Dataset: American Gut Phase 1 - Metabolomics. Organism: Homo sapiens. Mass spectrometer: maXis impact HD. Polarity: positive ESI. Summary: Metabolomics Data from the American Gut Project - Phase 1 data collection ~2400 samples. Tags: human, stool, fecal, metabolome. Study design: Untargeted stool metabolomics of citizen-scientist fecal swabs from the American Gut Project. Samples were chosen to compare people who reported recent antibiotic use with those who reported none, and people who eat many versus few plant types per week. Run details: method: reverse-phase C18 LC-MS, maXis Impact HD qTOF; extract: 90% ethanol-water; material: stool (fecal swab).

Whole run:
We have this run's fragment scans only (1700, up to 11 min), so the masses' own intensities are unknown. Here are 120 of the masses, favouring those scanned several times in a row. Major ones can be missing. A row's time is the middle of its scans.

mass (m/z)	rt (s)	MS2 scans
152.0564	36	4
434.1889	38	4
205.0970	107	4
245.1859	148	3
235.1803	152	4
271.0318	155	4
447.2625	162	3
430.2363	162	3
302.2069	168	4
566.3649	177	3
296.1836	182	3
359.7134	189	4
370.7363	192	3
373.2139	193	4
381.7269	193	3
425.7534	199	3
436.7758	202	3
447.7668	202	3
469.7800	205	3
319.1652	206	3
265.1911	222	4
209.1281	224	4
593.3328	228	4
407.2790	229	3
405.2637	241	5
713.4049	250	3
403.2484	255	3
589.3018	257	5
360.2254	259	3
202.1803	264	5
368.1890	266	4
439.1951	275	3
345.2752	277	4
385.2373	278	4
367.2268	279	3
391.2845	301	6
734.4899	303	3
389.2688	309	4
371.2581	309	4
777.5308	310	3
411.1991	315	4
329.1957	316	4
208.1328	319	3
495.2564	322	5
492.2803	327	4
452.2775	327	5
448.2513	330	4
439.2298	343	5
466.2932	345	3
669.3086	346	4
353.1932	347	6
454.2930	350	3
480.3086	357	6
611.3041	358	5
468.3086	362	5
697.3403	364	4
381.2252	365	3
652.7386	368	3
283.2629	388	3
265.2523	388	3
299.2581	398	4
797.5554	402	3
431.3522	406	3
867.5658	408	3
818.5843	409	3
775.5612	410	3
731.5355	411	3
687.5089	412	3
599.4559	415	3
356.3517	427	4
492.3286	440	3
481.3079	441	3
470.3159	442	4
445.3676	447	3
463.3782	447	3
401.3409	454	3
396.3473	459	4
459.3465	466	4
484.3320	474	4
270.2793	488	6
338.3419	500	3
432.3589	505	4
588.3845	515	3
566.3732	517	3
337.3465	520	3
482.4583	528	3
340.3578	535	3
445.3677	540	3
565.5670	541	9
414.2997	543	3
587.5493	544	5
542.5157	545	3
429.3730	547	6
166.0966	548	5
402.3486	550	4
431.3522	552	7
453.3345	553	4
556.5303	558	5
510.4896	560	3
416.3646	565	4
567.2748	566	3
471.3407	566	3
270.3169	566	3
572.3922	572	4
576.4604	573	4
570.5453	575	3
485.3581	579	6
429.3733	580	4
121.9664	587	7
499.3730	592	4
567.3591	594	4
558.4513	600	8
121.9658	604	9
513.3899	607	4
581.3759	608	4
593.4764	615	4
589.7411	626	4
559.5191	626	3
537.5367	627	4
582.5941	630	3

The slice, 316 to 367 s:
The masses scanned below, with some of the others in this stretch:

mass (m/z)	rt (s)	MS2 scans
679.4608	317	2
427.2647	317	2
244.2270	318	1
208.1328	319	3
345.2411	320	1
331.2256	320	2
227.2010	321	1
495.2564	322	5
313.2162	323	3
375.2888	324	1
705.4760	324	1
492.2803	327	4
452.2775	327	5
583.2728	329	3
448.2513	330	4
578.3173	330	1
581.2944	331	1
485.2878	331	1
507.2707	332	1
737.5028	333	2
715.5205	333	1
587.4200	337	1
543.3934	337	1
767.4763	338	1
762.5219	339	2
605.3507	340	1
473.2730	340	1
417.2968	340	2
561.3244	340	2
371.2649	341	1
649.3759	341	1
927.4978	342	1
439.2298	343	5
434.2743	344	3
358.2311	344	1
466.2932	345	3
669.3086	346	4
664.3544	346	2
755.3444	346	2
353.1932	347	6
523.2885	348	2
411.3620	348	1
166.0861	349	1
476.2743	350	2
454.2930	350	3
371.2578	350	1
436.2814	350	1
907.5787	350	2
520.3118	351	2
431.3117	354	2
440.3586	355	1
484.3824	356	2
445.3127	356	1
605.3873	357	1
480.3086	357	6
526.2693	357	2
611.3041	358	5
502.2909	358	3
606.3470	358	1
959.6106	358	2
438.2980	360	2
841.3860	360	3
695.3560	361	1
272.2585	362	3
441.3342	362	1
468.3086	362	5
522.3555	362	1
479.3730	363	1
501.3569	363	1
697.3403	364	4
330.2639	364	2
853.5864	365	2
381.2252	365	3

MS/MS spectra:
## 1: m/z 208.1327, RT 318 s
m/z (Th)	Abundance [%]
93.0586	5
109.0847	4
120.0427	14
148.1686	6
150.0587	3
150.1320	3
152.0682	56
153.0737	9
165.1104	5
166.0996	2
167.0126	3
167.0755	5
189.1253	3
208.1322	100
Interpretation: The ion is C12H18NO2+. A better scan would help confirm this.

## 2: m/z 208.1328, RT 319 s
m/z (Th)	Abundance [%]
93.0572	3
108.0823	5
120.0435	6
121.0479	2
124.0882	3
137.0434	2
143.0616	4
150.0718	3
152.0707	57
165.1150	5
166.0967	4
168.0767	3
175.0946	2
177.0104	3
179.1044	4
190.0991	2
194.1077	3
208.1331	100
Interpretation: The ion is C12H18NO2+.
Fragment ions: 208.1331 = precursor; 152.0707 = C8H10NO2+ loss of C4H8; 120.0435 = C7H6NO+ loss of C5H12O

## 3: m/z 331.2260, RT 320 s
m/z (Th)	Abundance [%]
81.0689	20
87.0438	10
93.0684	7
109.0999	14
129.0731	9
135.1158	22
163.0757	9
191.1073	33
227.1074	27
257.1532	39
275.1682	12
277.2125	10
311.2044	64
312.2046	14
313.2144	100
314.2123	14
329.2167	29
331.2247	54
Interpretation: The ion is C21H31O3+.
Structure candidates for C21H30O3 [M+H]+, most likely first: 0.14 3'-Hydroxy-THC, CCC(O)CCc1cc(O)c2c(c1)OC(C)(C)C1CCC(C)=CC21; 0.08 CCCC(O)Cc1cc(O)c2c(c1)OC(C)(C)C1CCC(C)=CC21; 0.04 CC1=CC2c3c(O)cc(CCCC(C)O)cc3OC(C)(C)C2CC1; 0.74 something else
Fragment ions: 331.2247 = precursor; 313.2144 = C21H29O2+ loss of H2O; 257.1532 = C17H21O2+ loss of C4H10O; 191.1073 = C12H15O2+; 163.0757 = C10H11O2+; 135.1158 = C10H15+; 87.0438 = C4H7O2+; 81.0689 = C6H9+

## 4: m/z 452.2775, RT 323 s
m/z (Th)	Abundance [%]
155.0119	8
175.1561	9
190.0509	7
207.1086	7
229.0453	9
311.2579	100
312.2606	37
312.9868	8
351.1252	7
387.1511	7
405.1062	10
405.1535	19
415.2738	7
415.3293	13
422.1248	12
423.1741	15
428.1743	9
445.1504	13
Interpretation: Level 3: LPE 16:1 | C21H42NO7P | [M+H]+. The chain is known only by its carbons and double bonds.
Fragment ions: 311.2579 = C19H35O3+

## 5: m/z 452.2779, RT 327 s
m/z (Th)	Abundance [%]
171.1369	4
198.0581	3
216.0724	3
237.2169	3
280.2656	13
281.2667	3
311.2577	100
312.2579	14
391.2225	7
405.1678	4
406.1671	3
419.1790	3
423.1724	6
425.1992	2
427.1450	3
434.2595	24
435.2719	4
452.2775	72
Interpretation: LPE 16:1, C21H42NO7P, [M+H]+; lysophosphatidylethanolamine by its class-specific fragments. Double-bond position and branching are not determined.
Fragment ions: 452.2775 = precursor; 391.2225 = C19H36O6P+ loss of C2H7NO; 311.2577 = C19H35O3+; 171.1369 = C10H19O2+

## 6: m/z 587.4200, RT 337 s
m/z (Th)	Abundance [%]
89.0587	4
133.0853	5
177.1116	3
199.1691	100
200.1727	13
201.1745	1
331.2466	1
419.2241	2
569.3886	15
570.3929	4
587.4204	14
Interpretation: Ranked ion formulas (unconfirmed): C30H59N4O5S+ 0.12.

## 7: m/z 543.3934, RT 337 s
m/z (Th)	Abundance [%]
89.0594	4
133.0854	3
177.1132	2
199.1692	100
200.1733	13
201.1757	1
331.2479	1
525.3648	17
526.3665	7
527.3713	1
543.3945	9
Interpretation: Tentatively 2-Nonylquinolin-4(1h)-One, CCCCCCCCCc1cc(=O)c2ccccc2[nH]1 or a related isomer (C18H25NO, [2M+H]+). Another ion of the same compound would help confirm this.
Fragment ions: 543.3945 = precursor; 199.1692 = C12H23O2+

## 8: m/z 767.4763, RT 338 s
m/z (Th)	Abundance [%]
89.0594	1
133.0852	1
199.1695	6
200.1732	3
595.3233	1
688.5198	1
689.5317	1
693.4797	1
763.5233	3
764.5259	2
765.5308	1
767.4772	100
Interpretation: [M+Na]+ of C36H72O15; best candidate, uncertain: CCCCCCCCCC(=O)OCCOCCOCCOCCOCCOCCOCCOCCOCCOCCOCCOCCOCCO.

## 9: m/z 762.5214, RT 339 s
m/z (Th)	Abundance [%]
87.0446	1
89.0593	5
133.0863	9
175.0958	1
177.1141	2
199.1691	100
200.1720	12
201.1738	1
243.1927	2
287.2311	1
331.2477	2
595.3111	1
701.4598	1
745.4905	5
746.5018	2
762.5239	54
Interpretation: Comes out with scan 8, and the two masses fit one molecule, C36H72O15, as [M+Na]+ there and [M+NH4]+ here. [M+NH4]+ of C36H72O15, probably CCCCCCCCCC(=O)OCCOCCOCCOCCOCCOCCOCCOCCOCCOCCOCCOCCOCCO.
Structure candidates for C36H72O15 [M+NH4]+, most likely first: 0.73 CCCCCCCCCC(=O)OCCOCCOCCOCCOCCOCCOCCOCCOCCOCCOCCOCCOCCO; 0.27 something else
Fragment ions: 762.5239 = precursor; 745.4905 = C36H73O15+ loss of NH3; 199.1691 = C12H23O2+ (*CCOC(=O)CCCCCCCCC); 133.0863 = C6H13O3+ (*CCOCCOCCO); 89.0593 = C4H9O2+ (*CCOCCO)

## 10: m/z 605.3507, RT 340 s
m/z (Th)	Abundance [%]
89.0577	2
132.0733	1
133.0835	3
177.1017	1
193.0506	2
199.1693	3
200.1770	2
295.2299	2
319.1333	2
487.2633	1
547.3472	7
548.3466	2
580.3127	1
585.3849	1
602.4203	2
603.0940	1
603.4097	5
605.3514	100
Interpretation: Best ion formula, uncertain: C28H54NaO12+. A better scan would help confirm this.

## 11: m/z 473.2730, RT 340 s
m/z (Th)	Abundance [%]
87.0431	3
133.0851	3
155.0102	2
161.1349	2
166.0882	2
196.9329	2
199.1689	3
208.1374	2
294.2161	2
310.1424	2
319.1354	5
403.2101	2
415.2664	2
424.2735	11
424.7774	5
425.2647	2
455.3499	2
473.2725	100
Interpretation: The ion is C22H42NaO9+. A better scan would help confirm this.

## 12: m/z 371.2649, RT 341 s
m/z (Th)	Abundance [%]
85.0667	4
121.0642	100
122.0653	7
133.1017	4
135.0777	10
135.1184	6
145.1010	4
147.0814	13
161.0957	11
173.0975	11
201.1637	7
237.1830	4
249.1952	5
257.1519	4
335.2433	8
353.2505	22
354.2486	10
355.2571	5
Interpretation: Ranked ion formulas (unconfirmed): C18H35N4O4+ 0.15.

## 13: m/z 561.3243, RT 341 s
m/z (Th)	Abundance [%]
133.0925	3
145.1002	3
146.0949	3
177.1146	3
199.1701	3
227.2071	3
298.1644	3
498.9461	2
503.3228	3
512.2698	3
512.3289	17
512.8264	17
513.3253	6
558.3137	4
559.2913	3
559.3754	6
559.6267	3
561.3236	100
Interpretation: The ion is C26H50NaO11+. A better scan would help confirm this.

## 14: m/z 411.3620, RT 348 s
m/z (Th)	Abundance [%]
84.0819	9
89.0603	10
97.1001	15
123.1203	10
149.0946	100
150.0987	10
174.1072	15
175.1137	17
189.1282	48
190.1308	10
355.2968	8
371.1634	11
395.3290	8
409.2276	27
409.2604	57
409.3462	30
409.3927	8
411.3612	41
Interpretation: Best ion formula, uncertain: C29H47O+. Another ion of the same compound would help confirm this.

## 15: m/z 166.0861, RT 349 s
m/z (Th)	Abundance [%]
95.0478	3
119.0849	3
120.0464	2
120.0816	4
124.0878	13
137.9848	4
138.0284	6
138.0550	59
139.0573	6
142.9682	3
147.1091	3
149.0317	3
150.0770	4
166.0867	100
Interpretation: Likely formula C9H11NO2 ([M+H]+, ion C9H12NO2+). A better scan would help confirm this.
Structure candidates for C9H11NO2 [M+H]+, most likely first: 0.20 Phenylalanine, NC(Cc1ccccc1)C(=O)O; 0.80 something else
Fragment ions: 166.0867 = precursor; 138.0550 = C7H8NO2+ loss of C2H4

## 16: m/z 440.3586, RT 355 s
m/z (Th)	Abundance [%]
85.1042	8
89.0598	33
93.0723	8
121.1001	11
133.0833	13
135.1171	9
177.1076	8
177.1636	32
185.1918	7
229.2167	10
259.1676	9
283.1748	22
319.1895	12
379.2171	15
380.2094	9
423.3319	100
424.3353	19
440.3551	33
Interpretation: Likely formula C22H46O7 ([M+NH4]+, ion C22H50NO7+).
Structure candidates for C22H46O7 [M+NH4]+, most likely first: 0.48 CCCCCCCCCCOCCOCCOCCOCCOCCOCCO; 0.05 CC(C)CCCCCCCOCCOCCOCCOCCOCCOCCO; 0.05 CCCCCC(CCC)COCCOCCOCCOCCOCCOCCO; 0.42 something else
Fragment ions: 440.3551 = precursor; 423.3319 = C22H47O7+ loss of NH3; 283.1748 = C12H27O7+; 229.2167 = C14H29O2+; 177.1636 = C13H21+; 135.1171 = C10H15+; 121.1001 = C9H13+; 89.0598 = C4H9O2+

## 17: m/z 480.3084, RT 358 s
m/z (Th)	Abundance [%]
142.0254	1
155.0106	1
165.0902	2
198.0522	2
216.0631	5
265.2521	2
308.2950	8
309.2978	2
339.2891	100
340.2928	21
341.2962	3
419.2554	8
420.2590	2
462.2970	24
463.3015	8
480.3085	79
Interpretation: LPE 18:1, C23H46NO7P, [M+H]+; lysophosphatidylethanolamine by its class-specific fragments.
Fragment ions: 480.3085 = precursor; 462.2970 = C23H45NO6P+ loss of H2O; 419.2554 = C21H40O6P+ loss of C2H7NO; 339.2891 = C21H39O3+; 308.2950 = C20H38NO+; 216.0631 = C5H15NO6P+

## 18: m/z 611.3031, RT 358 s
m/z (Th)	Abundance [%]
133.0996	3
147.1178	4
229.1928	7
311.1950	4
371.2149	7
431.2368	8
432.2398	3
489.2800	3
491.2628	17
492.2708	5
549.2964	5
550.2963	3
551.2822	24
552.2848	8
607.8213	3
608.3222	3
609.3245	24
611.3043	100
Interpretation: Best ion formula, uncertain: C29H48NaO12+. A better scan would help confirm this.

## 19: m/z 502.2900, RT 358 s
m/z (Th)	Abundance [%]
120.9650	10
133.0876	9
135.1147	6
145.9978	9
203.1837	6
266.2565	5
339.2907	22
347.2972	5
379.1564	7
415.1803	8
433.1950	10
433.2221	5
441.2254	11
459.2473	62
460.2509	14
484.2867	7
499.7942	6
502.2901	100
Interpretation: Elutes with scan 17, and together they fit one molecule, C23H46NO7P, as [M+H]+ there and [M+Na]+ here. Tentatively the lipid LPE 18:1 (C23H46NO7P, [M+Na]+).
Fragment ions: 502.2901 = precursor; 459.2473 = C21H41NaO7P+ loss of C2H5N; 145.9978 = C2H6NNaO3P+; 133.0876 = C9H11N+•

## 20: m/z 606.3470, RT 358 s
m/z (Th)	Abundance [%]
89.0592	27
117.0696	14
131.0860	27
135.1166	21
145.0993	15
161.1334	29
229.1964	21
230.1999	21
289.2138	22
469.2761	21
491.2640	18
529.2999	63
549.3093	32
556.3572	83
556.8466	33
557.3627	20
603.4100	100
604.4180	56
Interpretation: Best ion formula, uncertain: C29H52NO12+. A better scan would help confirm this.

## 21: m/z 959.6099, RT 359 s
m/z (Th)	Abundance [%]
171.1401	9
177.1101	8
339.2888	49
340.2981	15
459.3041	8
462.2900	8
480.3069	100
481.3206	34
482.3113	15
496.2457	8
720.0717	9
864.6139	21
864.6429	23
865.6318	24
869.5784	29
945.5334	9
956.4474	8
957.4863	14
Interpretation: Comes out with scan 17, and the two masses fit one molecule, C23H46NO7P, as [M+H]+ there and [2M+H]+ here. So this ion is probably C46H93N2O14P2+.
Fragment ions: 869.5784 = C43H87N2O11P2+ loss of C3H6O3; 480.3069 = C23H47NO7P+; 340.2981 = C24H38N+; 339.2888 = C21H39O3+

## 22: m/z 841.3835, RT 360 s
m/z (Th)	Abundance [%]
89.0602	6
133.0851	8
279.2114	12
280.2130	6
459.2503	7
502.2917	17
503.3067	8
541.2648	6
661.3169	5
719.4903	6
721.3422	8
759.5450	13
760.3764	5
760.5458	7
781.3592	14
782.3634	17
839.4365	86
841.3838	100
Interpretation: Best ion formula, uncertain: C39H62NaO18+. Another ion of the same compound would help confirm this.

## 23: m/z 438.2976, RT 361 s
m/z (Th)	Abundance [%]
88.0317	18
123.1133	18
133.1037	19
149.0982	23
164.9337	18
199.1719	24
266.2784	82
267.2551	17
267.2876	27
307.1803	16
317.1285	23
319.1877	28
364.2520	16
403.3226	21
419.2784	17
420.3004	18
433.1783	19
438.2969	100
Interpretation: Best ion formula, uncertain: C21H45NO6P+. May be an in-source fragment.

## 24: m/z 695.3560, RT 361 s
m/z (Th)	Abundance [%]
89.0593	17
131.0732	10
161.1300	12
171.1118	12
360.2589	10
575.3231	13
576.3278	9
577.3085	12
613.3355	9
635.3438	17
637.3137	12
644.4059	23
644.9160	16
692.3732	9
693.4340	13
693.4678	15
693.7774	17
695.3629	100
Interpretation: Small ions: 89.0593 C4H9O2+. Often a marker: 89.0593 (polyethylene glycol unit); isomers are possible.

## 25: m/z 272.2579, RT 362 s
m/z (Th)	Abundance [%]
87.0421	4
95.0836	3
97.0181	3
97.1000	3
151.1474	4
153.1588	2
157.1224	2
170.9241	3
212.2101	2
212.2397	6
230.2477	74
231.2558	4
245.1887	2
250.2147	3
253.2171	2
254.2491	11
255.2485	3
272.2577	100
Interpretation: Likely formula C16H33NO2 ([M+H]+, ion C16H34NO2+). A better scan would help confirm this.
Structure candidates for C16H33NO2 [M+H]+, most likely first: 0.06 CC(=O)NCCCCCCCCCCCCCCO (in silico); 0.04 CCCCCCCCCCCCC(CO)NC(C)=O (in silico); 0.90 something else
Fragment ions: 272.2577 = precursor; 230.2477 = C14H32NO+ loss of C2H2O

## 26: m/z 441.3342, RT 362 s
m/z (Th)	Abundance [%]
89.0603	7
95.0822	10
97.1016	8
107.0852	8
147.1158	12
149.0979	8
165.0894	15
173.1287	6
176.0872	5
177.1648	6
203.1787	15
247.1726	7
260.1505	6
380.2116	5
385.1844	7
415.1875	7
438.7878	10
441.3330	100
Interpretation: Best ion formula, uncertain: C29H45O3+. A better scan would help confirm this.

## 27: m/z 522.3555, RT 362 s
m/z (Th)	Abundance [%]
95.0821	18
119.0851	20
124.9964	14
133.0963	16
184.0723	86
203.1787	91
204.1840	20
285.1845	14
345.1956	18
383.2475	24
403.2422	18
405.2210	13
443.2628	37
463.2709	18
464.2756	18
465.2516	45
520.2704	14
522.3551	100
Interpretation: Best ion formula, uncertain: C26H53NO7P+.

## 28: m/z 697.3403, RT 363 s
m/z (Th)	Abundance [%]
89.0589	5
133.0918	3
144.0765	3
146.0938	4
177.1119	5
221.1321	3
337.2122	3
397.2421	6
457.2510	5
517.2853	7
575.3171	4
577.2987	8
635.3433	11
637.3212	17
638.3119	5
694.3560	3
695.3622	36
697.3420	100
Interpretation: Best ion formula, uncertain: C33H54NaO14+. A better scan would help confirm this.

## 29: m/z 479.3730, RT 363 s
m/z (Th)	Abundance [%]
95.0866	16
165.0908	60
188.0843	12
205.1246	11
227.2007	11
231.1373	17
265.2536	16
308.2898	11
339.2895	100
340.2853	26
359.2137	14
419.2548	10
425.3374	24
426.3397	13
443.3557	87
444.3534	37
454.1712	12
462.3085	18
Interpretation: The ion is C29H51O5+.

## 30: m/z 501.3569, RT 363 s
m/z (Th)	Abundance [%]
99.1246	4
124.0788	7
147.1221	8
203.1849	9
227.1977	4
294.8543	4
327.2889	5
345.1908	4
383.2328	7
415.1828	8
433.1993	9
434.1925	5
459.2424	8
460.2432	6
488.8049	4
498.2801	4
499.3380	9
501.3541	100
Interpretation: Best ion formula, uncertain: C29H50NaO5+. Another ion of the same compound would help confirm this.

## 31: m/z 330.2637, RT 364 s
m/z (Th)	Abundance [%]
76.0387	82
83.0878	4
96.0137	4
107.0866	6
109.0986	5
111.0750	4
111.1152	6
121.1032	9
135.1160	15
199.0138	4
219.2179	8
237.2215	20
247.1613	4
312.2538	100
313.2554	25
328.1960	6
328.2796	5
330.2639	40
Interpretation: Tentatively 3-hydroxyhexadecanoyl glycine, CCCCCCCCCCCCCC(O)CC(=O)NCC(=O)O or a related isomer (C18H35NO4, [M+H]+). A better scan would help confirm this.
Structure candidates for C18H35NO4 [M+H]+, most likely first: 0.18 3-hydroxyhexadecanoyl glycine, CCCCCCCCCCCCCC(O)CC(=O)NCC(=O)O; 0.82 something else
Fragment ions: 330.2639 = precursor; 312.2538 = C18H34NO3+ loss of H2O; 237.2215 = C16H29O+ loss of C2H7NO3; 135.1160 = C10H15+; 76.0387 = C2H6NO2+

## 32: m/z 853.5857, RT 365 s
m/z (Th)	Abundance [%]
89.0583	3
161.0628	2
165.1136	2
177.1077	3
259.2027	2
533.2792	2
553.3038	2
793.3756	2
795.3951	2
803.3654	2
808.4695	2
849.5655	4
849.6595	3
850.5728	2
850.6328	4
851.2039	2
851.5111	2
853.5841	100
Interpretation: Best ion formula, uncertain: C42H86NaO15+. Another ion of the same compound would help confirm this.

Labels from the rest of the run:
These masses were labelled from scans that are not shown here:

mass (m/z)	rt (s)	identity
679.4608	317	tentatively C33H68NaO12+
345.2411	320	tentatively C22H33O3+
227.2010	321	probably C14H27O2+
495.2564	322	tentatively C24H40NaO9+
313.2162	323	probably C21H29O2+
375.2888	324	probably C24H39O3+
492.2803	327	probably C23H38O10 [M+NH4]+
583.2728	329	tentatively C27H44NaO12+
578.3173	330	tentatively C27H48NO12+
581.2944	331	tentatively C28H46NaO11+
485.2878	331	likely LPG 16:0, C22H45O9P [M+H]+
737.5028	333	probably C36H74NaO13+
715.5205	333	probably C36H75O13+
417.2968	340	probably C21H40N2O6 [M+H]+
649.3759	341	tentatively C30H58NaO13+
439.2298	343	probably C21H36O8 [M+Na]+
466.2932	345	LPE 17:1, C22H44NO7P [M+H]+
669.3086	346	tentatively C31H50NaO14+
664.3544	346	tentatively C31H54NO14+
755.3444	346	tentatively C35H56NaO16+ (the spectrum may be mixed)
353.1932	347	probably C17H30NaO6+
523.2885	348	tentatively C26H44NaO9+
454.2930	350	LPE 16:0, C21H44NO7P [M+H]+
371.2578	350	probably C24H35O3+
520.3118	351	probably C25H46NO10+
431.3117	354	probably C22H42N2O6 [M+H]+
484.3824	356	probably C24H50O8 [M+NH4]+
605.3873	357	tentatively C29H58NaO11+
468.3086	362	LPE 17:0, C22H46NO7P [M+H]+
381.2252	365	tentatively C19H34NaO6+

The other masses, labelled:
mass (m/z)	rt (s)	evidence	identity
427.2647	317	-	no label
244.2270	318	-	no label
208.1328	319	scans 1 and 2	probably C12H18NO2+
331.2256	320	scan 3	C21H31O3+
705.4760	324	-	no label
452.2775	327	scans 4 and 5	LPE 16:1, C21H42NO7P [M+H]+
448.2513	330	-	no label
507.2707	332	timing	probably [M+Na]+ of the molecule that gives 485.2878 (likely LPG 16:0)
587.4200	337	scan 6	no label
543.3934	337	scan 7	tentatively 2-Nonylquinolin-4(1h)-One or an isomer, C18H25NO [2M+H]+
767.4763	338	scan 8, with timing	probably [M+Na]+ of the molecule that gives 762.5219 (C36H72O15), usually a lab contaminant
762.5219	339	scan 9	likely CCCCCCCCCC(=O)OCCOCCOCCOCCOCCOCCOCCOCCOCCOCCOCCOCCOCCO, C36H72O15 [M+NH4]+, usually a lab contaminant
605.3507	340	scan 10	tentatively C28H54NaO12+
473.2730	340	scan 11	probably C22H42NaO9+
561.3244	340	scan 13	probably C26H50NaO11+
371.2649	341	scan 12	no label
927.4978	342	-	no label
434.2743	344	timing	probably [M+NH4]+ of the molecule that gives 439.2298 (C21H36O8)
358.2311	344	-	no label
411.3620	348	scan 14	tentatively C29H47O+
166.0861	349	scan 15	probably C9H11NO2 [M+H]+
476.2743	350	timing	probably [M+Na]+ of the molecule that gives 454.2930 (LPE 16:0)
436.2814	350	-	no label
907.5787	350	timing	probably [2M+H]+ of the molecule that gives 454.2930 (LPE 16:0)
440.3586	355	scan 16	probably C22H46O7 [M+NH4]+
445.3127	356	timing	probably [M+Na]+ of the molecule that gives 440.3586 (C22H46O7)
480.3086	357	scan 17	LPE 18:1, C23H46NO7P [M+H]+
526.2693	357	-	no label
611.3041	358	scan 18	tentatively C29H48NaO12+
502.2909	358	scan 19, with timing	probably [M+Na]+ of the molecule that gives 480.3086 (LPE 18:1)
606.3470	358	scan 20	tentatively C29H52NO12+
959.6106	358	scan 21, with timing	probably [2M+H]+ of the molecule that gives 480.3086 (LPE 18:1)
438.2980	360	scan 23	tentatively C21H45NO6P+
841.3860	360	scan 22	tentatively C39H62NaO18+
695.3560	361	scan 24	no label
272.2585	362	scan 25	probably C16H33NO2 [M+H]+
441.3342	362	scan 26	tentatively C29H45O3+
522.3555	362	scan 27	tentatively C26H53NO7P+
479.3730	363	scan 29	probably C29H51O5+
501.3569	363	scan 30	tentatively C29H50NaO5+
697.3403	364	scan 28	tentatively C33H54NaO14+
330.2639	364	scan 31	tentatively 3-hydroxyhexadecanoyl glycine or an isomer, C18H35NO4 [M+H]+
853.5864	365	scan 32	tentatively C42H86NaO15+

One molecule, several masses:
- At 331 s, 2 masses probably come from one molecule, likely LPG 16:0 (C22H45O9P): 485.2878 [M+H]+ and 507.2707 [M+Na]+.
- At 339 s, 2 masses probably come from one molecule, likely CCCCCCCCCC(=O)OCCOCCOCCOCCOCCOCCOCCOCCOCCOCCOCCOCCOCCO (C36H72O15), usually a lab contaminant: 762.5219 [M+NH4]+ and 767.4763 [M+Na]+.
- At 343 s, 2 masses probably come from one molecule, C21H36O8: 439.2298 [M+Na]+ and 434.2743 [M+NH4]+.
- At 350 s, 3 masses probably come from one molecule, LPE 16:0 (C21H44NO7P): 454.2930 [M+H]+, 476.2743 [M+Na]+ and 907.5787 [2M+H]+.
- At 355 s, 2 masses probably come from one molecule, C22H46O7: 440.3586 [M+NH4]+ and 445.3127 [M+Na]+.
- At 357 s, 3 masses probably come from one molecule, LPE 18:1 (C23H46NO7P): 480.3086 [M+H]+, 502.2909 [M+Na]+ and 959.6106 [2M+H]+.